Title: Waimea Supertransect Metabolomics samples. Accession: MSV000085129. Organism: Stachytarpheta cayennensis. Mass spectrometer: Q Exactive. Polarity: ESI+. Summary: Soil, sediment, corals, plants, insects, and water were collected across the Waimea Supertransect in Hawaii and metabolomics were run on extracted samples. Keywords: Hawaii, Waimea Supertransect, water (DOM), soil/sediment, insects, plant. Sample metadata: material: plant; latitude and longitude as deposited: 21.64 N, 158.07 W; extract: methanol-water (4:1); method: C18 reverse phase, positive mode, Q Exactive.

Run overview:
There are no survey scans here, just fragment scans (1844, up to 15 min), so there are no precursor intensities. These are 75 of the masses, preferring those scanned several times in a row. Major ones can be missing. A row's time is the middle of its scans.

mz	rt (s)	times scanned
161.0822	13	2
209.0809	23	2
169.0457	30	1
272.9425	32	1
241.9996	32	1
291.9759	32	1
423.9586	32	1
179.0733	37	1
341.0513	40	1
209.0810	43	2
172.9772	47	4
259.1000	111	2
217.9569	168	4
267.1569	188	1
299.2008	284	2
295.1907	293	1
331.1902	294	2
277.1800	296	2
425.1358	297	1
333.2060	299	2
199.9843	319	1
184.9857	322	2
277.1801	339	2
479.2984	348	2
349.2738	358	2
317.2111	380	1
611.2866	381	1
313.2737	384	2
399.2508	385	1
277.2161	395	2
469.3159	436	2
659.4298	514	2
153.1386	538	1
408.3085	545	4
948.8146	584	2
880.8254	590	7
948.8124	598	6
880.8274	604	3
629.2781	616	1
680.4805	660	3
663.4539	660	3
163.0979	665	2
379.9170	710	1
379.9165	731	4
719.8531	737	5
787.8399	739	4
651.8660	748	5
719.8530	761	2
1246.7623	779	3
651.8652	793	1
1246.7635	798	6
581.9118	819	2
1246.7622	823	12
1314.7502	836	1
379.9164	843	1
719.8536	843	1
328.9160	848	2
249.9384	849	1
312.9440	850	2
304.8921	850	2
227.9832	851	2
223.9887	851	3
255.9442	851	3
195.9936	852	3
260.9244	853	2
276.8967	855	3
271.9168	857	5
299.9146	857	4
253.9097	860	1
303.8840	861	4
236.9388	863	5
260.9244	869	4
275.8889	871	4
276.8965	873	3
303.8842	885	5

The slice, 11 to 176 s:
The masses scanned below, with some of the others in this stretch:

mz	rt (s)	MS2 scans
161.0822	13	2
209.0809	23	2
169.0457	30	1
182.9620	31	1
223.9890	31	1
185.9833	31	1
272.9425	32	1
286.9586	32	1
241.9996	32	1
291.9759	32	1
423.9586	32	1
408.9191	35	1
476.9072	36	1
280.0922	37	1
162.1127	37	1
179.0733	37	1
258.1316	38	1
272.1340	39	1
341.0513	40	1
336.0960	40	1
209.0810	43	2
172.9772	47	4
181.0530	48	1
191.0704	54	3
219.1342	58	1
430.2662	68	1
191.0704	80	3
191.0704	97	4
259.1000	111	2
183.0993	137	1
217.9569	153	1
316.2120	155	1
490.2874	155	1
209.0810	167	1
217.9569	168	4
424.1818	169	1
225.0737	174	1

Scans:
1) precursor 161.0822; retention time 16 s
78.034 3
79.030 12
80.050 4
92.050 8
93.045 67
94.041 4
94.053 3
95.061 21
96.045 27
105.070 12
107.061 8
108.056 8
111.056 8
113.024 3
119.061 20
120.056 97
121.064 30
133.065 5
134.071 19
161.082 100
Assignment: The ion is C8H9N4+.
Peak formulas, by exact mass: 79.030: C4H3N2+ (C4H6N2 lost); 92.050: C6H6N+ (C2H3N3 lost); 93.045: C5H5N2+ (C3H4N2 lost); 95.061: C5H7N2+ (C3H2N2 lost); 107.061: C6H7N2+ (C2H2N2 lost); 108.056: C5H6N3+ (C3H3N lost); 119.061: C7H7N2+ (CH2N2 lost); 120.056: C6H6N3+ (C2H3N lost); 121.064: C6H7N3+•; 134.071: C7H8N3+ (HCN lost); 161.082: precursor

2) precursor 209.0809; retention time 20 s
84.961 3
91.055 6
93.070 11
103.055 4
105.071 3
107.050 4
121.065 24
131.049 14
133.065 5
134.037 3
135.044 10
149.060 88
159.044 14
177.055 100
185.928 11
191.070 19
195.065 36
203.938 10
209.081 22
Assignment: The ion is C11H13O4+.
Peak formulas, by exact mass: 91.055: C7H7+; 93.070: C7H9+; 107.050: C7H7O+; 121.065: C8H9O+ (C3H4O3 lost); 131.049: C9H7O+ (C2H6O3 lost); 133.065: C9H9O+ (C2H4O3 lost); 135.044: C8H7O2+ (C3H6O2 lost); 149.060: C9H9O2+ (C2H4O2 lost); 159.044: C10H7O2+; 177.055: C10H9O3+ (CH4O lost); 191.070: C11H11O3+ (H2O lost); 195.065: C10H11O4+ (CH2 lost); 209.081: precursor

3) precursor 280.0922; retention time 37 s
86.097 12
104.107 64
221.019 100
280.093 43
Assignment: C8H20NO6P, seen as [M+Na]+; assigned to Glycero-3-phosphocholine, C[N+](C)(C)CCOP(=O)([O-])OCC(O)CO. Class: Glycerophospholipids.
Peak formulas, by exact mass: 86.097: C5H12N+; 104.107: C5H14NO+ choline; 221.019: C5H11NaO6P+ from *CCOP(=O)([O-])OCC(O)CO; 280.093: precursor
Structure candidates for C8H20NO6P [M+Na]+, most likely first: Glycero-3-phosphocholine, C[N+](C)(C)CCOP(=O)([O-])OCC(O)CO, p=0.98; not listed, p=0.02

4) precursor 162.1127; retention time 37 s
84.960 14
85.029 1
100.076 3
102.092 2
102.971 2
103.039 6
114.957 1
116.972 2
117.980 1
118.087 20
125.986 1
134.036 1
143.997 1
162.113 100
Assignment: C7H16NO3+; most likely C7H16NO3 as [M]+. No structure assigned.
Peak formulas, by exact mass: 85.029: C4H5O2+; 100.076: C5H10NO+ (C2H6O2 lost); 102.092: C5H12NO+ (C2H4O2 lost); 103.039: C4H7O3+ (C3H9N lost); 118.087: C5H12NO2+ (C2H4O lost); 162.113: precursor
Structure candidates for C7H16NO3 [M]+, most likely first: C[N+](C)(C)CC(=O)OCCO (in silico), p=0.21; not listed, p=0.79

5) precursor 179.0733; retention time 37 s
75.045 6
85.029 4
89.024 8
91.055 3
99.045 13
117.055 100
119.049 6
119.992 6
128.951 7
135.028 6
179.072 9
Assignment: (4-carboxy-3-hydroxybutyl)-dimethylsulfanium, C[S+](C)CCC(O)CC(=O)O or a close isomer (C7H15O3S, [M]+).
Peak formulas, by exact mass: 75.045: C3H7O2+; 85.029: C4H5O2+; 89.024: C3H5O3+ (C4H10S lost); 99.045: C5H7O2+; 117.055: C5H9O3+ (C2H6S lost); 179.072: precursor

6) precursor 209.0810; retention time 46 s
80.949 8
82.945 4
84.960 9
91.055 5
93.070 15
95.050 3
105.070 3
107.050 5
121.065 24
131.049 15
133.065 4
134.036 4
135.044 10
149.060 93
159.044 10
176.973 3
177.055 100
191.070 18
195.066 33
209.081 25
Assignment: The ion is C11H13O4+.
Peak formulas, by exact mass: 91.055: C7H7+; 93.070: C7H9+; 107.050: C7H7O+; 121.065: C8H9O+ (C3H4O3 lost); 131.049: C9H7O+ (C2H6O3 lost); 133.065: C9H9O+ (C2H4O3 lost); 135.044: C8H7O2+ (C3H6O2 lost); 149.060: C9H9O2+ (C2H4O2 lost); 159.044: C10H7O2+; 177.055: C10H9O3+ (CH4O lost); 191.070: C11H11O3+ (H2O lost); 195.066: C10H11O4+ (CH2 lost); 209.081: precursor

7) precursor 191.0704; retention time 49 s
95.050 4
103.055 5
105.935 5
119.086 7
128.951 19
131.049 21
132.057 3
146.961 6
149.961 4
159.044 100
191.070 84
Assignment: The ion is C11H11O3+.
Peak formulas, by exact mass: 103.055: C8H7+ (C3H4O3 lost); 119.086: C9H11+ (C2O3 lost); 131.049: C9H7O+ (C2H4O2 lost); 159.044: C10H7O2+ (CH4O lost); 191.070: precursor

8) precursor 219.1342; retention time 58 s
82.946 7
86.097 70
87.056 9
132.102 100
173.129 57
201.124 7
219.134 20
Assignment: C9H18N2O4, seen as [M+H]+. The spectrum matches Serylleucine, CC(C)CC(NC(=O)C(N)CO)C(=O)O (MSI level 2). A positional isomer or stereoisomer could give the same spectrum. Belongs to Carboxylic acids and derivatives.
Peak formulas, by exact mass: 86.097: C5H12N+; 87.056: C3H7N2O+; 132.102: C6H14NO2+ (C3H5NO2 lost); 173.129: C8H17N2O2+ (CH2O2 lost); 201.124: C9H17N2O3+ (H2O lost); 219.134: precursor

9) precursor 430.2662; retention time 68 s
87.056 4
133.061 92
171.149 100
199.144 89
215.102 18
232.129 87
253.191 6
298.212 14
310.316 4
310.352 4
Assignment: C19H36N5O6+; most likely C19H35N5O6 as [M+H]+. No structure assigned.
Peak formulas, by exact mass: 87.056: C3H7N2O+; 133.061: C4H9N2O3+; 171.149: C9H19N2O+; 199.144: C10H19N2O2+; 215.102: C9H15N2O4+; 232.129: C9H18N3O4+; 253.191: C14H25N2O2+; 298.212: C15H28N3O3+

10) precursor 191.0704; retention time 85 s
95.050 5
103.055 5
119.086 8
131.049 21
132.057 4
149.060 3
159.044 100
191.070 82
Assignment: Level 3: related to the [M+H-H2O]+ ion of Sinapyl alcohol, COc1cc(C=CCO)cc(OC)c1O, with -H2 (-2.0157 Da). Ion formula C11H11O3+. Treat the relationship as a lead only.
Peak formulas, by exact mass: 95.050: C6H7O+ (C5H4O2 lost); 103.055: C8H7+ (C3H4O3 lost); 119.086: C9H11+ (C2O3 lost); 131.049: C9H7O+ (C2H4O2 lost); 149.060: C9H9O2+ (C2H2O lost); 159.044: C10H7O2+ (CH4O lost); 191.070: precursor

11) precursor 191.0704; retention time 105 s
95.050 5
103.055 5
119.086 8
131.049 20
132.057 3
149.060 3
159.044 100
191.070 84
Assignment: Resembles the [M+H-H2O]+ spectrum of Sinapyl alcohol (COc1cc(C=CCO)cc(OC)c1O, m/z 193.0859); the precursor differs by -H2. Ion formula C11H11O3+. The scaffold is a hypothesis.
Peak formulas, by exact mass: 95.050: C6H7O+ (C5H4O2 lost); 103.055: C8H7+ (C3H4O3 lost); 119.086: C9H11+ (C2O3 lost); 131.049: C9H7O+ (C2H4O2 lost); 149.060: C9H9O2+ (C2H2O lost); 159.044: C10H7O2+ (CH4O lost); 191.070: precursor

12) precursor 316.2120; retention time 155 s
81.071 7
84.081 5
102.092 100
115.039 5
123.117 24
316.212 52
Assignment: C16H30NO5+; most likely C16H29NO5 as [M+H]+. No structure assigned.
Peak formulas, by exact mass: 81.071: C6H9+; 84.081: C5H10N+; 102.092: C5H12NO+; 115.039: C5H7O3+; 123.117: C9H15+; 316.212: precursor
Structure candidates for C16H29NO5 [M+H]+, most likely first: COC(=O)CCC(=O)OCCN1C(C)(C)CC(O)CC1(C)C, p=0.11; CC1(C)CC(OC(=O)CCCC(=O)O)CC(C)(C)N1CCO (in silico), p=0.03; COC(=O)CCC(=O)OC1CC(C)(C)N(CCO)C(C)(C)C1 (in silico), p=0.03; not listed, p=0.83

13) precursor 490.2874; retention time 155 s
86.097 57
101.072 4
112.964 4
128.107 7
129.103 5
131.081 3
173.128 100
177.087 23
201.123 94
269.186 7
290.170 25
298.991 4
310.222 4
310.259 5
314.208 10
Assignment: C21H40N5O8+; most likely C21H39N5O8 as [M+H]+. No structure assigned.
Peak formulas, by exact mass: 86.097: C5H12N+; 101.072: C4H9N2O+; 128.107: C7H14NO+; 129.103: C6H13N2O+; 173.128: C8H17N2O2+; 177.087: C6H13N2O4+; 201.123: C9H17N2O3+; 269.186: C14H25N2O3+; 314.208: C15H28N3O4+

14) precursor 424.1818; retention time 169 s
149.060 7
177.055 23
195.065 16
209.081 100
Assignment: C17H30NO11+; most likely C17H26O11 as [M+NH4]+. No structure assigned. Class: Prenol lipids.
Peak formulas, by exact mass: 149.060: C9H9O2+; 177.055: C10H9O3+; 195.065: C10H11O4+; 209.081: C11H13O4+
Structure candidates for C17H26O11 [M+NH4]+, most likely first: Ipolamiide, COC(=O)C1=COC(OC2OC(CO)C(O)C(O)C2O)C2C(C)(O)CCC12O, p=0.29; 5,9-epi-penstemoside, COC(=O)C1=COC(OC2OC(CO)C(O)C(O)C2O)C2C(C)CC(O)C12O, p=0.06; Shanzhiside methyl ester, COC(=O)C1=COC(OC2OC(CO)C(O)C(O)C2O)C2C1C(O)CC2(C)O, p=0.06; not listed, p=0.59

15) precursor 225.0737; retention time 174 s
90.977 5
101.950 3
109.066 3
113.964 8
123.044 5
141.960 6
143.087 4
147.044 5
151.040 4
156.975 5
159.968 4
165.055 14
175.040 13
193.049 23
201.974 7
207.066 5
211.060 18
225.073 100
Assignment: No confident match or formula.

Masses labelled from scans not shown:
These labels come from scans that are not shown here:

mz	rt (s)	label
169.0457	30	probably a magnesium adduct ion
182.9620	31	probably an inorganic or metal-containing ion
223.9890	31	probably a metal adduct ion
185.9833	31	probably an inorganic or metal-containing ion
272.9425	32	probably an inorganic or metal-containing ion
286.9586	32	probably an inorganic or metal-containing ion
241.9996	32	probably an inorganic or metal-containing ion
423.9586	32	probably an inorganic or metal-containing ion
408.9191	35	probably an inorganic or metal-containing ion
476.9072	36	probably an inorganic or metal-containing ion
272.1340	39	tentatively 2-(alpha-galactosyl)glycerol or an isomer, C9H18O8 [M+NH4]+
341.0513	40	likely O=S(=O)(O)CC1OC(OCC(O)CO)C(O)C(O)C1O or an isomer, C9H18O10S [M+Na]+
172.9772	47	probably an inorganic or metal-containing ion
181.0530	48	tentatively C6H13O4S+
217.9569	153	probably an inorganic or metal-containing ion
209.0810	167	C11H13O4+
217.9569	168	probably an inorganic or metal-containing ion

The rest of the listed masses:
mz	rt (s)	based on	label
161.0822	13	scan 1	C8H9N4+
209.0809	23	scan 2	C11H13O4+
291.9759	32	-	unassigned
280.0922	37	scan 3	Glycero-3-phosphocholine, C8H20NO6P [M+Na]+
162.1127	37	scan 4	probably C7H16NO3 [M]+
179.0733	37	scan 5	(4-carboxy-3-hydroxybutyl)-dimethylsulfanium or an isomer, C7H15O3S [M]+
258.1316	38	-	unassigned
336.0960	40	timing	probably [M+NH4]+ of the molecule that gives 341.0513 (likely O=S(=O)(O)CC1OC(OCC(O)CO)C(O)C(O)C1O or an isomer)
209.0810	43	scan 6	C11H13O4+
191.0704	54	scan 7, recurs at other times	C11H11O3+ (perhaps background, or a peak's tail)
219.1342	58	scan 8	putatively Serylleucine or an isomer, C9H18N2O4 [M+H]+
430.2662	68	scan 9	probably C19H35N5O6 [M+H]+
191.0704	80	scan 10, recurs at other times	C11H11O3+ (perhaps background, or a peak's tail)
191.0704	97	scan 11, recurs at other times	C11H11O3+ (perhaps background, or a peak's tail)
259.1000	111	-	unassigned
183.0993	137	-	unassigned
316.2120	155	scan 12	probably C16H29NO5 [M+H]+
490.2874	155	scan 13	probably C21H39N5O8 [M+H]+
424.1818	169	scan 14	probably C17H26O11 [M+NH4]+
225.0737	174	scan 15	unassigned

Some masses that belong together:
- At 40 s, 2 masses probably come from one molecule, likely O=S(=O)(O)CC1OC(OCC(O)CO)C(O)C(O)C1O or an isomer (C9H18O10S): 341.0513 [M+Na]+ and 336.0960 [M+NH4]+.